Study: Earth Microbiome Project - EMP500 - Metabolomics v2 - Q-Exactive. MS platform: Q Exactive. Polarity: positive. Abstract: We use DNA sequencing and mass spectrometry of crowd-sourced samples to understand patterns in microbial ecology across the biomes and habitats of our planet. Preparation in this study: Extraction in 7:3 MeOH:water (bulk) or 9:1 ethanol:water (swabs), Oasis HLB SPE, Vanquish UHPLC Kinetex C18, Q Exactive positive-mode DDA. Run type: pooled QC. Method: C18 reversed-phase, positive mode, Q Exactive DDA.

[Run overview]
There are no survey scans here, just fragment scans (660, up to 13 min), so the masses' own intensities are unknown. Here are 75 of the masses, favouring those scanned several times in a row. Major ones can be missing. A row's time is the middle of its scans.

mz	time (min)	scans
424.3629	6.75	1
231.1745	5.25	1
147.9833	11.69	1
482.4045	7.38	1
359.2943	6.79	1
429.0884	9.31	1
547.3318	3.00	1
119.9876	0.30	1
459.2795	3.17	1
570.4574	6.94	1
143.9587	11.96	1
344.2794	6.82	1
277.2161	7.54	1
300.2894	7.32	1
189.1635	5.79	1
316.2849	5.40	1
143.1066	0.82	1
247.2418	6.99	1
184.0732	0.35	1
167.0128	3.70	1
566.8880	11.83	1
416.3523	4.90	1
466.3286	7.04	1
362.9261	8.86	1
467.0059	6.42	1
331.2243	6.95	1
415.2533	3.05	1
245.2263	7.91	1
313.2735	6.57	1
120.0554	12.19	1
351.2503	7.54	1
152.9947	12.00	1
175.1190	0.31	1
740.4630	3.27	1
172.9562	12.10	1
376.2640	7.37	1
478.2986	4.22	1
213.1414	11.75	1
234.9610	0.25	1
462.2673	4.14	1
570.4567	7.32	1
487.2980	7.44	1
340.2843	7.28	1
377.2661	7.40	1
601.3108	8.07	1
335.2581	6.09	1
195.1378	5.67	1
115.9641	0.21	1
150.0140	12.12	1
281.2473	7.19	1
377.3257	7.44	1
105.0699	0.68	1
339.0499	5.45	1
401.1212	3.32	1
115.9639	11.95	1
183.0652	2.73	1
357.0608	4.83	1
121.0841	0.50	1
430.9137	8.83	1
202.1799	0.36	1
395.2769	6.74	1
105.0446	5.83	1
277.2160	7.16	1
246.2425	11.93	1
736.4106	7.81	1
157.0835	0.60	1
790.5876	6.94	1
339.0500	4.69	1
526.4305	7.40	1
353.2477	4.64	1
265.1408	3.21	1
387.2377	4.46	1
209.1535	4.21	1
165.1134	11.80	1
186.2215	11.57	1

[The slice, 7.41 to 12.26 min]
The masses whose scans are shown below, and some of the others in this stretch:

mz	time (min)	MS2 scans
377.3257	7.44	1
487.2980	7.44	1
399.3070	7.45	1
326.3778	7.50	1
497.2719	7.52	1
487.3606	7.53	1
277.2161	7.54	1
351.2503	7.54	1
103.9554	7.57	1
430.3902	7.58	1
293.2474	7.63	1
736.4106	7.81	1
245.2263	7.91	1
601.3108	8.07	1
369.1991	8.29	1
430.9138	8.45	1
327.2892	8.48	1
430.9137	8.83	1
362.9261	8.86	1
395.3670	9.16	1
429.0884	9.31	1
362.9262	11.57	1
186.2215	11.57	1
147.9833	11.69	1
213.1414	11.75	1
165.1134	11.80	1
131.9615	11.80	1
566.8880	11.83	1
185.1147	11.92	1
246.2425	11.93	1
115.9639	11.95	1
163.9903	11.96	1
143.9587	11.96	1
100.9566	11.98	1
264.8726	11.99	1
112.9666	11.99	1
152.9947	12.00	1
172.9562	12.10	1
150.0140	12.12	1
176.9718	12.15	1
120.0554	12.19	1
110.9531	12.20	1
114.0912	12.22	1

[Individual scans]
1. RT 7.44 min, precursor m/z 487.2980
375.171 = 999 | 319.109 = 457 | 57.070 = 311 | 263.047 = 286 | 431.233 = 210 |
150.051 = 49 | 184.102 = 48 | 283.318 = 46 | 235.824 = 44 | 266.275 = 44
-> Tentatively CC(C)(C)c1cc2c(c(C(C)(C)C)c1)OP(=O)(O)Oc1c(cc(C(C)(C)C)cc1C(C)(C)C)C2 (C29H43O4P, [M+H]+). (p = 0.52). Likely class: Organic phosphoric acids and derivatives.
Ranked candidates for C29H43O4P [M+H]+: 52% CC(C)(C)c1cc2c(c(C(C)(C)C)c1)OP(=O)(O)Oc1c(cc(C(C)(C)C)cc1C(C)(C)C)C2 | 4% CC(C)(C)c1ccc2c(C(C)(C)C)c1Cc1c(C(C)(C)C)ccc(c1C(C)(C)C)OP(=O)(O)O2 | 4% COP1(=O)Oc2c(cc(C(C)(C)C)cc2C(C)(C)C)-c2cc(C(C)(C)C)cc(C(C)(C)C)c2O1 | 4% CC(C)(C)c1cc2c(c(C(C)(C)C)c1)Cc1c(cc(C(C)(C)C)cc1C(C)(C)C)OP(=O)(O)O2 | 36% something else
Peaks: 431.233: C25H36O4P+ (C4H8 lost) | 375.171: C21H28O4P+ | 319.109: C17H20O4P+ | 263.047: C13H12O4P+ | 57.070: C4H9+

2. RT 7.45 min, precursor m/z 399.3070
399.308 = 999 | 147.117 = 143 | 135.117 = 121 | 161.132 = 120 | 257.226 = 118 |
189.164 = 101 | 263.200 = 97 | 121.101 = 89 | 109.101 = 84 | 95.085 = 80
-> By mass alone: 161.132 C12H17+, 147.117 C11H15+, 135.117 C10H15+, 121.101 C9H13+, 109.101 C8H13+, 95.085 C7H11+. No formula scored well. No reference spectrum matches.

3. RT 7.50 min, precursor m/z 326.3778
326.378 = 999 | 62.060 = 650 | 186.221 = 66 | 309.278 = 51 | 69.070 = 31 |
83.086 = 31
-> The ion is C22H48N+. A better scan would help confirm this.

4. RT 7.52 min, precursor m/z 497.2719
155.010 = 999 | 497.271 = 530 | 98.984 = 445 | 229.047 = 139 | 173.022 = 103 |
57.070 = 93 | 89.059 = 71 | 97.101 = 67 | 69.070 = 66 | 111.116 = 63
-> Likely formula C24H42O9 ([M+Na]+, ion C24H42NaO9+). A better scan would help confirm this. (p = 0.86).
Peaks: 497.271: C24H42NaO9+ (precursor) | 111.116: C8H15+ | 97.101: C7H13+ | 89.059: C4H9O2+ | 69.070: C5H9+ | 57.070: C4H9+

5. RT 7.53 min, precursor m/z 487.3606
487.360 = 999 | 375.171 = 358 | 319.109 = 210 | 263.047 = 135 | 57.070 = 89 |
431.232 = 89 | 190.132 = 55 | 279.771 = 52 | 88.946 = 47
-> The ion is C25H52NaO7+. Another ion of the same compound would help confirm this.

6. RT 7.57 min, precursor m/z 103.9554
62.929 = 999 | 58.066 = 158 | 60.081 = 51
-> No formula scored well. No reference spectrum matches.

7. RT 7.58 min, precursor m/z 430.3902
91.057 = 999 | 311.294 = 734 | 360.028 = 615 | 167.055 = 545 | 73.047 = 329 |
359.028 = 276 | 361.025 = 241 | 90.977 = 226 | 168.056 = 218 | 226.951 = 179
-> Best ion formula, uncertain: C25H52NO4+. A better scan would help confirm this. Some main peaks are unassigned, so the spectrum may be mixed.

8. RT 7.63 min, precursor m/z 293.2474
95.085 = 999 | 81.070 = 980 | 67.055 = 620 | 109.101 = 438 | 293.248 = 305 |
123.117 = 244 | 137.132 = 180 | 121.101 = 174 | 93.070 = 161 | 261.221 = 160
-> Tentatively the lipid FA 18:3 methyl ester (C19H32O2, [M+H]+). (p = 0.59).
Peaks: 293.248: C19H33O2+ (precursor) | 261.221: C18H29O+ (CH4O lost) | 137.132: C10H17+ | 123.117: C9H15+ | 121.101: C9H13+ | 109.101: C8H13+ | 95.085: C7H11+ | 93.070: C7H9+ | 81.070: C6H9+ | 67.055: C5H7+

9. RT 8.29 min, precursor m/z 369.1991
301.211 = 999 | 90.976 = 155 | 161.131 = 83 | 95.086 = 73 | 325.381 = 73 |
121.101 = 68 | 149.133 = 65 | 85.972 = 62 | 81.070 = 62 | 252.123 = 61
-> By mass alone: 149.133 C11H17+, 121.101 C9H13+, 95.086 C7H11+, 81.070 C6H9+. No formula scored well. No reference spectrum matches.

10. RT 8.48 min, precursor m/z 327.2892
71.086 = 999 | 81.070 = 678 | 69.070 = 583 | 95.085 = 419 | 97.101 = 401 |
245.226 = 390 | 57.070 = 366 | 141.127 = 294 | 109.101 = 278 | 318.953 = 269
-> Likely formula C20H38O3 ([M+H]+, ion C20H39O3+). (p = 0.85). Likely class: Fatty Acyls.
Peaks: 245.226: C18H29+ | 141.127: C9H17O+ | 109.101: C8H13+ | 97.101: C7H13+ | 95.085: C7H11+ | 81.070: C6H9+ | 71.086: C5H11+ | 69.070: C5H9+ | 57.070: C4H9+

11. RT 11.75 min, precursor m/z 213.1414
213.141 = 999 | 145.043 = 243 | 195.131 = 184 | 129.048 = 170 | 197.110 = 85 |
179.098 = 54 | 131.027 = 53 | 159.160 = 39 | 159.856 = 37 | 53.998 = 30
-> Precursor loses H2O to 195.131. No formula scored well. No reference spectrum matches.

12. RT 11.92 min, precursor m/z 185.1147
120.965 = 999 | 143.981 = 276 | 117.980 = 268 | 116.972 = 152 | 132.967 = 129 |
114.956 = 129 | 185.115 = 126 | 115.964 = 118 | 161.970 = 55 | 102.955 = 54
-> Likely inorganic or metal-containing ion. (p = 0.80)

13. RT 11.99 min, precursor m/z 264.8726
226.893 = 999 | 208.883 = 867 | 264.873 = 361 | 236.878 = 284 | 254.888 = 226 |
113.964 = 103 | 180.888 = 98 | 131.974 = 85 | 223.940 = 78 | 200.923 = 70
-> Likely inorganic or metal-containing ion. (p = 0.80)

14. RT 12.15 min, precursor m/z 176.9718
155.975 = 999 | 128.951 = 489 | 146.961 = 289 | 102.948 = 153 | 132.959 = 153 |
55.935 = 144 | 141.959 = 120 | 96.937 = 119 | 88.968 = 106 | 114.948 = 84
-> Likely inorganic or metal-containing ion. (p = 0.80)

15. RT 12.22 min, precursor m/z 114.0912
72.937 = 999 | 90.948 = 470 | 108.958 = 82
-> Best ion formula, uncertain: C6H12NO+. Some main peaks are unassigned, so the spectrum may be mixed.

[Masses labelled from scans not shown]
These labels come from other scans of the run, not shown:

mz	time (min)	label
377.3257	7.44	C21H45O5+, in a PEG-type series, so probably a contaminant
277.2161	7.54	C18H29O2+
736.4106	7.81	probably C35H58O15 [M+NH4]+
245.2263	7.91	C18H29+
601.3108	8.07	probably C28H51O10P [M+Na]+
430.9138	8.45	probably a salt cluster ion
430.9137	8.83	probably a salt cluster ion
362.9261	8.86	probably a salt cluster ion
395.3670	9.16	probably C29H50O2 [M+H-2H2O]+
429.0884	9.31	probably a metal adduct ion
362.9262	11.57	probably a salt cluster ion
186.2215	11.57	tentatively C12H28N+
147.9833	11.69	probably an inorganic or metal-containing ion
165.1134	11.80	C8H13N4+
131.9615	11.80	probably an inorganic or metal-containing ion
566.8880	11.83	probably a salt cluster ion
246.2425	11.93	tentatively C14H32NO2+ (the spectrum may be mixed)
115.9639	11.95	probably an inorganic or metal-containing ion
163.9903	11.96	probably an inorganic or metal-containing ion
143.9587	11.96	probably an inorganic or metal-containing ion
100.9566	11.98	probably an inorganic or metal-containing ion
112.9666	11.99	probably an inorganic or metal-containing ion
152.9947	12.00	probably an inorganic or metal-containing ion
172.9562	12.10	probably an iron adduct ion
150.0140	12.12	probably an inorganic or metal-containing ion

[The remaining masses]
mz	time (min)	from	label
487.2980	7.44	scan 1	tentatively CC(C)(C)c1cc2c(c(C(C)(C)C)c1)OP(=O)(O)Oc1c(cc(C(C)(C)C)cc1C(C)(C)C)C2, C29H43O4P [M+H]+, usually a lab contaminant
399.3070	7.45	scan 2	unassigned
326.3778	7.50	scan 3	probably C22H48N+
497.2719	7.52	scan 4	probably C24H42O9 [M+Na]+
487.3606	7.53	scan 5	probably C25H52NaO7+
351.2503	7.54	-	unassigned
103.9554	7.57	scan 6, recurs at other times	unassigned (perhaps background, or a peak's tail)
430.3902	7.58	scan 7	tentatively C25H52NO4+ (the spectrum may be mixed)
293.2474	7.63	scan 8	tentatively FA 18:3 methyl ester, C19H32O2 [M+H]+
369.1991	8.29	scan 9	unassigned
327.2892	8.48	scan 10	probably C20H38O3 [M+H]+
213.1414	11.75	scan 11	unassigned
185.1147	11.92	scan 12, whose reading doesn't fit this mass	unassigned
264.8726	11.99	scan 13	probably an inorganic or metal-containing ion
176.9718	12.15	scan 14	probably an inorganic or metal-containing ion
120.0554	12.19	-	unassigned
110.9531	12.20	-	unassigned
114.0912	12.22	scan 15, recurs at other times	tentatively C6H12NO+ (the spectrum may be mixed) (perhaps background, or a peak's tail)